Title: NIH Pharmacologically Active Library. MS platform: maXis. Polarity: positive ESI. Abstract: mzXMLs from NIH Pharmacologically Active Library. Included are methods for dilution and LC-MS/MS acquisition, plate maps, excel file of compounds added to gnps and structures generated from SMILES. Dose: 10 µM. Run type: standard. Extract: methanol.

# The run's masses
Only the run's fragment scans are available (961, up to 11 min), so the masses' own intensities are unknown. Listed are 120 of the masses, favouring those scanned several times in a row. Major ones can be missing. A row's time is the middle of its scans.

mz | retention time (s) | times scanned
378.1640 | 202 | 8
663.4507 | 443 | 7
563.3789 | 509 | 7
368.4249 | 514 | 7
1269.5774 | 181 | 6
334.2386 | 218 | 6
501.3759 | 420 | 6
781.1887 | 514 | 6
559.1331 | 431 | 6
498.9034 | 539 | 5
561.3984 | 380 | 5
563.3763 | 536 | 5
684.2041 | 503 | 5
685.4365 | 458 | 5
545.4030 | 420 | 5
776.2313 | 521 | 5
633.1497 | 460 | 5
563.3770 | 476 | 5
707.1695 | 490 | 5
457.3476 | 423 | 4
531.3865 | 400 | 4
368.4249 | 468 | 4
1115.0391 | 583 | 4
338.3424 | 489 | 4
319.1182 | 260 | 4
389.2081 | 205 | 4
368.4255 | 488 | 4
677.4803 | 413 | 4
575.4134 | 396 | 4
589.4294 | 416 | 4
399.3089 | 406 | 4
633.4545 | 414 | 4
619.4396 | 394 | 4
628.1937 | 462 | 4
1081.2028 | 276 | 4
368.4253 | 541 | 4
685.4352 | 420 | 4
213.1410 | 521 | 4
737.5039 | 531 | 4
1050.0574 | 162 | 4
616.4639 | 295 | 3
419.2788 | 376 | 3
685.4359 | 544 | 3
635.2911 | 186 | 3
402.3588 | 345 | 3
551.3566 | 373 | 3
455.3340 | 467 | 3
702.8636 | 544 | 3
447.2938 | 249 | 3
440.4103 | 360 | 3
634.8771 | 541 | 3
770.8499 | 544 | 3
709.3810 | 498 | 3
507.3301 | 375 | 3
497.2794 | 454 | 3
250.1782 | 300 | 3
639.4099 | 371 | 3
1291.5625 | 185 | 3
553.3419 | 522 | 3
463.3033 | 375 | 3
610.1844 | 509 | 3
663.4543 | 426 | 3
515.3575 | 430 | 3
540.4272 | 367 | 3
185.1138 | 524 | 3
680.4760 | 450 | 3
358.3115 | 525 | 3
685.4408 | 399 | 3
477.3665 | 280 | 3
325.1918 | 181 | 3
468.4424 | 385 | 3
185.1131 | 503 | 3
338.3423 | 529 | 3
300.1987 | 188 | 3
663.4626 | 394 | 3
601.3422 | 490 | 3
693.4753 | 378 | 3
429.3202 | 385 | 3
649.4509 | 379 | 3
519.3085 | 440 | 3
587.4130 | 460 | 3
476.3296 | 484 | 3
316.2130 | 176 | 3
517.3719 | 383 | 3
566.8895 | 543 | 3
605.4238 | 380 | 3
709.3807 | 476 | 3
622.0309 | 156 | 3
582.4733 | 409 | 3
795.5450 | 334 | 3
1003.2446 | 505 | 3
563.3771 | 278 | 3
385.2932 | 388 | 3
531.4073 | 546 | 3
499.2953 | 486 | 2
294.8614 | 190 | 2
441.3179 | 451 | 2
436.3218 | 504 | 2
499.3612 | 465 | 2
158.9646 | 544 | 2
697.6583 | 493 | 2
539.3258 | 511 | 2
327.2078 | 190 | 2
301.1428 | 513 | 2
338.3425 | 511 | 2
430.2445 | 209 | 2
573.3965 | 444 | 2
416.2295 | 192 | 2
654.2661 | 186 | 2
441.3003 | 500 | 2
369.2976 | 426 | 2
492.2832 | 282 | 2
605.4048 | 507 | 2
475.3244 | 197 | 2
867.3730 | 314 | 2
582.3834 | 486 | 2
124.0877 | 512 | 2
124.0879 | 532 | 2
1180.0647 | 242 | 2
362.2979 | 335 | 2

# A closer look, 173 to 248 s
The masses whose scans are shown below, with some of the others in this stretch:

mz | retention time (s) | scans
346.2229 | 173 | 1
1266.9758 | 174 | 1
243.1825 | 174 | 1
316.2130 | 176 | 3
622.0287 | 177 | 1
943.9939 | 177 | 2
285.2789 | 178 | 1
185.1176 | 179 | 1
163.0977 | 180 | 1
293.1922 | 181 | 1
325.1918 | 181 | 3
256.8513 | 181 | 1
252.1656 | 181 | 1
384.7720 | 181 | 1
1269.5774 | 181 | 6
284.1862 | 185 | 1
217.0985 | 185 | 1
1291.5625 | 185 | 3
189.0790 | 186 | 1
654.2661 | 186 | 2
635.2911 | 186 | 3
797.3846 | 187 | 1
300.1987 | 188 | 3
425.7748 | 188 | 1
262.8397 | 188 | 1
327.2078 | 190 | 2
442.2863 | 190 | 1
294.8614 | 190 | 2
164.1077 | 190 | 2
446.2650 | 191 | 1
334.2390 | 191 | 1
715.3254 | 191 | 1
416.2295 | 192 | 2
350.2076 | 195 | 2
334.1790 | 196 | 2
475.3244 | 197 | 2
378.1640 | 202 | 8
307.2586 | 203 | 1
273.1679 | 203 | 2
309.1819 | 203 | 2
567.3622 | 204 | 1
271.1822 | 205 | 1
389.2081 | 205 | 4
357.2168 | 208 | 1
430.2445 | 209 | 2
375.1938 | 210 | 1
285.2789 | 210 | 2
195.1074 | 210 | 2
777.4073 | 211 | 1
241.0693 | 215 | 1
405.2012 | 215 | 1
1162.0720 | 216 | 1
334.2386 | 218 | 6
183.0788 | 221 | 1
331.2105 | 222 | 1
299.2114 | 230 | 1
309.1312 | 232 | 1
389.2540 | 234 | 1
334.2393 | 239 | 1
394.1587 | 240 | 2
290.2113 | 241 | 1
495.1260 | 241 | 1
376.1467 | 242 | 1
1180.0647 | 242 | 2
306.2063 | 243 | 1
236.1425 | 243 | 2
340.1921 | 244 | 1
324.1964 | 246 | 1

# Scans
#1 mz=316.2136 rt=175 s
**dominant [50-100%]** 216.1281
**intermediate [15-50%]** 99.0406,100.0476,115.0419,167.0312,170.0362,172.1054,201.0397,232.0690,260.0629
Ion formula probably C16H30NO5+. A better scan would help confirm this. Much of the strong signal is not assigned to this ion.

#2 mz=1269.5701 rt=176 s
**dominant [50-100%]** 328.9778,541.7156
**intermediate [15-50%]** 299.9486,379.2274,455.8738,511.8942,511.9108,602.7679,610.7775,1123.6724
Composition C59H94KN2O25+; not identified further. A better scan would help confirm this. Estimated probability 0.95.

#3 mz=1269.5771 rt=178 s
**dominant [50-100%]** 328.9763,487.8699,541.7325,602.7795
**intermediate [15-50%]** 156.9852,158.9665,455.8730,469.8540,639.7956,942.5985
Composition C59H94KN2O25+; not identified further. A better scan would help confirm this. Estimated probability 0.98.

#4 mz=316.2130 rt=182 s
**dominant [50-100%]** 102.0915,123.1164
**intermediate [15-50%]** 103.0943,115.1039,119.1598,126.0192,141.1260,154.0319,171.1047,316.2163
Ion formula probably C16H30NO5+. A better scan would help confirm this. Estimated probability 0.77.
Peak formulas, by exact mass:
  102.0915 C5H12NO+
  123.1164 C9H15+
  126.0192 C5H4NO3+
  141.1260 C9H17O+
Structure candidates, most likely first:
  COC(=O)CCC(=O)OCCN1C(C)(C)CC(O)CC1(C)C as [M+H]+: 0.10
  CCC=CC[N+](C)(CCOC)CCOC(=O)CCC(=O)OC as [M]+: 0.05
  COC(=O)CCC(=O)OCCN1C(C)(C)CCC(O)C1(C)C as [M+H]+: 0.03
  not listed: 0.82

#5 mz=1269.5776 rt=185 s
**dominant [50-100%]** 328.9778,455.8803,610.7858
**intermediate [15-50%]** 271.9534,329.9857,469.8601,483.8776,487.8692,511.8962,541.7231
Composition C59H94KN2O25+; not identified further. A better scan would help confirm this. Estimated probability 0.98.

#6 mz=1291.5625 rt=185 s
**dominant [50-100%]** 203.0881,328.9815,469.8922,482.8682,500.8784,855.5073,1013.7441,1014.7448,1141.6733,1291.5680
Composition C59H93KN2NaO25+; not identified further. Another ion of the same compound would help confirm this. Estimated probability 0.98.
Peak formulas, by exact mass:
  203.0881 C7H16NaO5+
  1291.5680 precursor

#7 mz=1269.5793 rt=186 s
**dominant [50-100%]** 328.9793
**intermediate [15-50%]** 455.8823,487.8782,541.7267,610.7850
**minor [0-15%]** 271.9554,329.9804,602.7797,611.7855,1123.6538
Composition C59H94KN2O25+; not identified further. Estimated probability 1.00.

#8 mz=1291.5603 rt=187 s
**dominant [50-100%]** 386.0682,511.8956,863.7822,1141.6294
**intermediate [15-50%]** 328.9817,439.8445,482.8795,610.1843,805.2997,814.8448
Composition C59H93KN2NaO25+; not identified further. Another ion of the same compound would help confirm this. Estimated probability 0.98.

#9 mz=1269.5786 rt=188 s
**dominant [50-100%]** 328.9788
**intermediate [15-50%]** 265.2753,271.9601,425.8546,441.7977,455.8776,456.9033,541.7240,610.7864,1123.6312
Composition C59H94KN2O25+; not identified further. A better scan would help confirm this. Estimated probability 0.98.

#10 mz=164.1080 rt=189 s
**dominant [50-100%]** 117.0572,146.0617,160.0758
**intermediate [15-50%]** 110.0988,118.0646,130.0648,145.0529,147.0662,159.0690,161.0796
Ion formula probably C10H14NO+. A better scan would help confirm this. Much of the strong signal is not assigned to this ion.

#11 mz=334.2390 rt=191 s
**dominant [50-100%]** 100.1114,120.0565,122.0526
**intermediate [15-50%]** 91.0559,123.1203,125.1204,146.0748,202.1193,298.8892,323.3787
Tentatively carbetapentane, CCN(CC)CCOCCOC(=O)C1(c2ccccc2)CCCC1 (C20H31NO3, [M+H]+). Much of the strong signal is not assigned to this ion.

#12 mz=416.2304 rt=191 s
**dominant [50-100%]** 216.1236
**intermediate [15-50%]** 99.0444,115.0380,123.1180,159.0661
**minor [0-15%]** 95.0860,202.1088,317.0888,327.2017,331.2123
Ion C20H34NO8+, likely [M+H]+ of C20H33NO8; structure open. Estimated probability 0.90.
Peak formulas, by exact mass:
  95.0860 C7H11+
  99.0444 C5H7O2+
  115.0380 C5H7O3+
  123.1180 C9H15+
  159.0661 C7H11O4+
  202.1088 C9H16NO4+
  216.1236 C10H18NO4+
  327.2017 C14H31O8+ loss of C6H3N
  331.2123 C17H31O6+ loss of C3H3NO2
Structure candidates for C20H33NO8 [M+H]+, most likely first:
  COC(=O)CCC(=O)OCCN1C(C)(C)CC(OC(=O)CCC(=O)O)CC1(C)C (in silico): 0.17
  not listed: 0.83

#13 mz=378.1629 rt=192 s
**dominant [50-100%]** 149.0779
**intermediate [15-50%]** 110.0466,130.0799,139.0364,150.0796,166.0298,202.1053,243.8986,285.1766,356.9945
Ion formula probably C21H26ClFNO2+. Much of the strong signal is not assigned to this ion.

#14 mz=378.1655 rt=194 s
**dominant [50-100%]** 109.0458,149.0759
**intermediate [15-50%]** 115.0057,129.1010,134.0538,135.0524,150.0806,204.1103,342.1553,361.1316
Tentatively Reduced haloperidol, OC(CCCN1CCC(O)(c2ccc(Cl)cc2)CC1)c1ccc(F)cc1 (C21H25ClFNO2, [M+H]+). Much of the strong signal is not assigned to this ion.

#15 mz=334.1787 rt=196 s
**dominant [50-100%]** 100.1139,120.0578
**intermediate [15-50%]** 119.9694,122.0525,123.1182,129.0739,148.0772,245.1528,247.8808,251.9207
Composition C20H25NNaO2+; not identified further. Another ion of the same compound would help confirm this. Much of the strong signal is not assigned to this ion.

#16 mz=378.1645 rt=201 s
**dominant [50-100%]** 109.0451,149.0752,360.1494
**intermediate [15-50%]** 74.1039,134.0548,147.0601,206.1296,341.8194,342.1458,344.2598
Tentatively Reduced haloperidol, OC(CCCN1CCC(O)(c2ccc(Cl)cc2)CC1)c1ccc(F)cc1 (C21H25ClFNO2, [M+H]+). Estimated probability 0.61. Likely class: Piperidines.
Peak formulas, by exact mass:
  109.0451 C7H6F+
  147.0601 C10H8F+
  149.0752 C10H10F+
  206.1296 C10H21ClNO+
  360.1494 C21H24ClFNO+ loss of H2O
Structure candidates for C21H25ClFNO2 [M+H]+, most likely first:
  Reduced haloperidol, OC(CCCN1CCC(O)(c2ccc(Cl)cc2)CC1)c1ccc(F)cc1: 0.61
  not listed: 0.39

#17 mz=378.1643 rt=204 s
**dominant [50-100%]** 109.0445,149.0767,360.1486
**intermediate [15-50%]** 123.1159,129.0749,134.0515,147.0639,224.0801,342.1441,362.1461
Tentatively Reduced haloperidol, OC(CCCN1CCC(O)(c2ccc(Cl)cc2)CC1)c1ccc(F)cc1 (C21H25ClFNO2, [M+H]+). Estimated probability 0.61. Likely class: Piperidines.
Peak formulas, by exact mass:
  109.0445 C7H6F+
  123.1159 C9H15+
  149.0767 C10H10F+
  342.1441 C21H22ClFN+ loss of 2 H2O
  360.1486 C21H24ClFNO+ loss of H2O
Structure candidates for C21H25ClFNO2 [M+H]+, most likely first:
  Reduced haloperidol, OC(CCCN1CCC(O)(c2ccc(Cl)cc2)CC1)c1ccc(F)cc1: 0.61
  OC(CCCN1CCC(O)(c2ccc(Cl)cc2)CC1)c1ccccc1F (in silico): 0.03
  not listed: 0.36

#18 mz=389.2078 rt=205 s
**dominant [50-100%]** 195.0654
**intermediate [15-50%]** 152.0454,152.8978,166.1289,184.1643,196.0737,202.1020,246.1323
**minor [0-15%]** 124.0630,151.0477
Ion formula probably C21H29N2O5+. Estimated probability 0.60.
Peak formulas, by exact mass:
  195.0654 C10H11O4+
  196.0737 C13H10NO+
  246.1323 C11H20NO5+

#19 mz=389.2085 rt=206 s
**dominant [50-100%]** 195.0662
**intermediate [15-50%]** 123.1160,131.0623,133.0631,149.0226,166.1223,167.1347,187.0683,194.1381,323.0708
Ion formula probably C21H29N2O5+. Estimated probability 0.60.
Peak formulas, by exact mass:
  123.1160 C9H15+
  133.0631 C9H9O+
  149.0226 C8H5O3+
  166.1223 C10H16NO+
  194.1381 C8H20NO4+
  195.0662 C10H11O4+
Structure candidates for C21H28N2O5 [M+H]+, most likely first:
  COc1ccccc1C(CNC(=O)c1cc(OC)c(OC)c(OC)c1)N(C)C: 0.07
  trimethobenzamide, COc1cc(C(=O)NCc2ccc(OCCN(C)C)cc2)cc(OC)c1OC: 0.07
  not listed: 0.86

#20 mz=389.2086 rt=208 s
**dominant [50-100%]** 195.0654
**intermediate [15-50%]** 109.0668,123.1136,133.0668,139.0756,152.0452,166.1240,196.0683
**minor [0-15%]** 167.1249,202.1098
Tentatively trimethobenzamide, COc1cc(C(=O)NCc2ccc(OCCN(C)C)cc2)cc(OC)c1OC or a related isomer (C21H28N2O5, [M+H]+). Estimated probability 0.55.
Peak formulas, by exact mass:
  139.0756 C8H11O2+
  166.1240 C10H16NO+
  195.0654 C10H11O4+
Structure candidates for C21H28N2O5 [M+H]+, most likely first:
  trimethobenzamide, COc1cc(C(=O)NCc2ccc(OCCN(C)C)cc2)cc(OC)c1OC: 0.34
  not listed: 0.66

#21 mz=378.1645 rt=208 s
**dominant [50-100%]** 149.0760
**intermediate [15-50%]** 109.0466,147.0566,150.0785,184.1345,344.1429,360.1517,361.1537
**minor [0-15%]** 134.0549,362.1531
Tentatively Reduced haloperidol, OC(CCCN1CCC(O)(c2ccc(Cl)cc2)CC1)c1ccc(F)cc1 (C21H25ClFNO2, [M+H]+). Estimated probability 0.61.
Peak formulas, by exact mass:
  147.0566 C7H12ClO+
  149.0760 C10H10F+
  184.1345 C10H18NO2+
  344.1429 C20H23ClNO2+ loss of CH3F
  360.1517 C21H24ClFNO+ loss of H2O
Structure candidates for C21H25ClFNO2 [M+H]+, most likely first:
  Reduced haloperidol, OC(CCCN1CCC(O)(c2ccc(Cl)cc2)CC1)c1ccc(F)cc1: 0.61
  not listed: 0.39

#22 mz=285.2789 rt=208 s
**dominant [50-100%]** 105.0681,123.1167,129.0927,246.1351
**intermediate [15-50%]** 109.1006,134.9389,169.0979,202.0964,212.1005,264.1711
Ion formula probably C18H37O2+. Much of the strong signal is not assigned to this ion.

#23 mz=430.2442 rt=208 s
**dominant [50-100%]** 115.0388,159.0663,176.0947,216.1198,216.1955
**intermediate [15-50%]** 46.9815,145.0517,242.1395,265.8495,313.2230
Composition C21H36NO8+; not identified further. A better scan would help confirm this. Much of the strong signal is not assigned to this ion.

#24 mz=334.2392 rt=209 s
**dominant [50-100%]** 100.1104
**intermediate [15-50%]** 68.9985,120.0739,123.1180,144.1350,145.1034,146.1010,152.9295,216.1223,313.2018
Tentatively carbetapentane, CCN(CC)CCOCCOC(=O)C1(c2ccccc2)CCCC1 (C20H31NO3, [M+H]+). Much of the strong signal is not assigned to this ion.

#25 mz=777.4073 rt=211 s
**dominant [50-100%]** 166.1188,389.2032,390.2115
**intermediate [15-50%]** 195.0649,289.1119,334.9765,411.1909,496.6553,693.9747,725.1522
Ion C42H57N4O10+, likely [2M+H]+ of C21H28N2O5; structure open. Another ion of the same compound would help confirm this. Estimated probability 0.80.
Peak formulas, by exact mass:
  166.1188 C5H16N3O3+

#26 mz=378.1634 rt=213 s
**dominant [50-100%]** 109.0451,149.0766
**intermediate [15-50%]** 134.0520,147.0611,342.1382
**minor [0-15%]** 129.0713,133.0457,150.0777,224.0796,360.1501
C21H25ClFNO2, seen as [M+H]+; assigned to Reduced haloperidol, OC(CCCN1CCC(O)(c2ccc(Cl)cc2)CC1)c1ccc(F)cc1. Estimated probability 0.93. Likely class: Piperidines.
Peak formulas, by exact mass:
  109.0451 C7H6F+ fluorobenzyl
  133.0457 C9H6F+
  147.0611 C10H8F+
  149.0766 C10H10F+
  342.1382 C21H22ClFN+ loss of 2 H2O
  360.1501 C21H24ClFNO+ loss of H2O
Structure candidates for C21H25ClFNO2 [M+H]+, most likely first:
  Reduced haloperidol, OC(CCCN1CCC(O)(c2ccc(Cl)cc2)CC1)c1ccc(F)cc1: 0.93
  not listed: 0.07

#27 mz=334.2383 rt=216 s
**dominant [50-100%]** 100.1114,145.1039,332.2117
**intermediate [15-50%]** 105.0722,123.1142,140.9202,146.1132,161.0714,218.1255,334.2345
Composition C20H32NO3+; not identified further. Much of the strong signal is not assigned to this ion.

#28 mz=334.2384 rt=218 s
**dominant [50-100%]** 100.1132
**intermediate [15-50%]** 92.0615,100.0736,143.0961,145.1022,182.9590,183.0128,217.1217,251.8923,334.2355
Tentatively carbetapentane, CCN(CC)CCOCCOC(=O)C1(c2ccccc2)CCCC1 (C20H31NO3, [M+H]+). Much of the strong signal is not assigned to this ion.

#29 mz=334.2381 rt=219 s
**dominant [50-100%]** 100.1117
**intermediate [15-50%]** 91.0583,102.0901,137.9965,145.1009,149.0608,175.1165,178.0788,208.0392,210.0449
Tentatively carbetapentane, CCN(CC)CCOCCOC(=O)C1(c2ccccc2)CCCC1 (C20H31NO3, [M+H]+). Much of the strong signal is not assigned to this ion.

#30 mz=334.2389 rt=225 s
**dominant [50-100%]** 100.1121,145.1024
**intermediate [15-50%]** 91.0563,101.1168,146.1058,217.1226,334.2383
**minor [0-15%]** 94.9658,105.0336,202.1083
Tentatively carbetapentane, CCN(CC)CCOCCOC(=O)C1(c2ccccc2)CCCC1 (C20H31NO3, [M+H]+). Estimated probability 0.61. Likely class: Benzene and substituted derivatives.
Peak formulas, by exact mass:
  100.1121 C6H14N+
  105.0336 C7H5O+
  145.1024 C11H13+
  217.1226 C14H17O2+
  334.2383 precursor
Structure candidates for C20H31NO3 [M+H]+, most likely first:
  carbetapentane, CCN(CC)CCOCCOC(=O)C1(c2ccccc2)CCCC1: 0.61
  not listed: 0.39

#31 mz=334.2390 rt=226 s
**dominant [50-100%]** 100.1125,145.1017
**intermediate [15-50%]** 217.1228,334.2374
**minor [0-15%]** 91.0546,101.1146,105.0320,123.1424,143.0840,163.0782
Tentatively carbetapentane, CCN(CC)CCOCCOC(=O)C1(c2ccccc2)CCCC1 (C20H31NO3, [M+H]+). Estimated probability 0.61. Likely class: Benzene and substituted derivatives.
Peak formulas, by exact mass:
  91.0546 C7H7+
  100.1125 C6H14N+
  105.0320 C7H5O+
  143.0840 C11H11+
  145.1017 C11H13+
  217.1228 C14H17O2+
  334.2374 precursor
Structure candidates for C20H31NO3 [M+H]+, most likely first:
  carbetapentane, CCN(CC)CCOCCOC(=O)C1(c2ccccc2)CCCC1: 0.61
  not listed: 0.39

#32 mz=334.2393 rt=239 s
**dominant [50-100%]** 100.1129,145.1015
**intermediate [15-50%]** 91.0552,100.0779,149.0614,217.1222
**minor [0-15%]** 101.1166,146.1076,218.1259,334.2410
carbetapentane, CCN(CC)CCOCCOC(=O)C1(c2ccccc2)CCCC1 or a close isomer (C20H31NO3, [M+H]+). Estimated probability 0.98.
Peak formulas, by exact mass:
  91.0552 C7H7+
  100.1129 C6H14N+
  145.1015 C11H13+
  217.1222 C14H17O2+

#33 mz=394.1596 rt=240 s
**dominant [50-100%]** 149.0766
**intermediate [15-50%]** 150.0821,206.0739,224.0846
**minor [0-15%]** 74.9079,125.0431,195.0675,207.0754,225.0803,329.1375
Ion formula probably C21H26ClFNO3+. Estimated probability 0.58.
Peak formulas, by exact mass:
  149.0766 C10H10F+
  207.0754 C9H16ClO3+
Structure candidates for C21H25ClFNO3 [M+H]+, most likely first:
  [O-][N+]1(CCCC(O)c2ccc(F)cc2)CCC(O)(c2ccc(Cl)cc2)CC1 (in silico): 0.11
  not listed: 0.89

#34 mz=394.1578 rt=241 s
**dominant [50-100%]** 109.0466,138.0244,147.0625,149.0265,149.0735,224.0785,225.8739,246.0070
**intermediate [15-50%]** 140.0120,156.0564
Composition C21H26ClFNO3+; not identified further. Another ion of the same compound would help confirm this. Estimated probability 0.91.
Peak formulas, by exact mass:
  149.0735 C7H14ClO+

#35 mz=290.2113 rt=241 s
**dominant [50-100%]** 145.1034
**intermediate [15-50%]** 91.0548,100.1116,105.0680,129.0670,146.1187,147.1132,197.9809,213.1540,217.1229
Ion formula probably C18H28NO2+. Much of the strong signal is not assigned to this ion.

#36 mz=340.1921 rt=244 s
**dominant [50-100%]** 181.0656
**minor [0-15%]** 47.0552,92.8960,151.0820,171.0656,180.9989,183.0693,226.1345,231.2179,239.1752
Ion formula probably C21H26NO3+. Estimated probability 0.60.
Peak formulas, by exact mass:
  181.0656 C13H9O+

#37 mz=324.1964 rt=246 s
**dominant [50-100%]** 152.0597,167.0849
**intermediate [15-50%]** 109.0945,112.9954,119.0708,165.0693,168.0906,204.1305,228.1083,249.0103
Ion C21H26NO2+, likely [M+H]+ of C21H25NO2; structure open. Much of the strong signal is not assigned to this ion.

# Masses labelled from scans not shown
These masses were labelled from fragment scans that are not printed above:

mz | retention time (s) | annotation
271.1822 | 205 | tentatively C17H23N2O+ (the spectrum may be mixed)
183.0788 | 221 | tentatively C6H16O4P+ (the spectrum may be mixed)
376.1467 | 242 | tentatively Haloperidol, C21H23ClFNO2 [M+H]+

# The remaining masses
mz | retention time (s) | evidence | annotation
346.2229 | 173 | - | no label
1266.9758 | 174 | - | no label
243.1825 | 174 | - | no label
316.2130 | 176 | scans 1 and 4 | tentatively C16H30NO5+ (the spectrum may be mixed)
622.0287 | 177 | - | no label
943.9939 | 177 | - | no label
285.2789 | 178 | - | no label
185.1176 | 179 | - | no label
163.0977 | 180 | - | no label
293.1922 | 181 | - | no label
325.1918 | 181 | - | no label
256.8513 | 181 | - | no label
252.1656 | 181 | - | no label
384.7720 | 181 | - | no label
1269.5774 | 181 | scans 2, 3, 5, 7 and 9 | probably C59H94KN2O25+
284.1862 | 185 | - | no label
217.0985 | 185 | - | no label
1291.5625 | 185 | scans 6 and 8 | probably C59H93KN2NaO25+
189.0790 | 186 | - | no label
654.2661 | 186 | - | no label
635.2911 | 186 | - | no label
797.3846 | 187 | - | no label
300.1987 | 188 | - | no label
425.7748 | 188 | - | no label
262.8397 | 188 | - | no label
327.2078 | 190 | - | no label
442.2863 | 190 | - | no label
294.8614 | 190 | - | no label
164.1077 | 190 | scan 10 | tentatively C10H14NO+ (the spectrum may be mixed)
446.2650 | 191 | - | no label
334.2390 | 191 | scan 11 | tentatively carbetapentane, C20H31NO3 [M+H]+ (the spectrum may be mixed)
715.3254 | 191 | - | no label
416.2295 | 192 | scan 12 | probably C20H33NO8 [M+H]+
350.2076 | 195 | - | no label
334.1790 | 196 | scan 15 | probably C20H25NNaO2+ (the spectrum may be mixed)
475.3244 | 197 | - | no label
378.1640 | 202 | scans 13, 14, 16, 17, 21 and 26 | Reduced haloperidol, C21H25ClFNO2 [M+H]+
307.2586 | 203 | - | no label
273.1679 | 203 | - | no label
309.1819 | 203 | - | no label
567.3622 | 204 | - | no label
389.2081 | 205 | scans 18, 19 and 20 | tentatively trimethobenzamide or an isomer, C21H28N2O5 [M+H]+
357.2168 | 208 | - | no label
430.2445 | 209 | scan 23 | probably C21H36NO8+ (the spectrum may be mixed)
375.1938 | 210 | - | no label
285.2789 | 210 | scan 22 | tentatively C18H37O2+ (the spectrum may be mixed)
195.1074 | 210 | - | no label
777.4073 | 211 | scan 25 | probably C21H28N2O5 [2M+H]+
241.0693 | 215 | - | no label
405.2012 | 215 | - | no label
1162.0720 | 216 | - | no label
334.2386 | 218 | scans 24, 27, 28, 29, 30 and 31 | tentatively carbetapentane, C20H31NO3 [M+H]+ (the spectrum may be mixed)
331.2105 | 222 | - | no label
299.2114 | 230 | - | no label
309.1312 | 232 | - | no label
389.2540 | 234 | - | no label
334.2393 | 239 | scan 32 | carbetapentane or an isomer, C20H31NO3 [M+H]+
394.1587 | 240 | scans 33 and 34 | tentatively C21H26ClFNO3+
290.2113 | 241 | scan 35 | tentatively C18H28NO2+ (the spectrum may be mixed)
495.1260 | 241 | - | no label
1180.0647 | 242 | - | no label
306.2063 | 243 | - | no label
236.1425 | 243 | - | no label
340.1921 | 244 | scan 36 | tentatively C21H26NO3+
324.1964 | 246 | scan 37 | probably C21H25NO2 [M+H]+ (the spectrum may be mixed)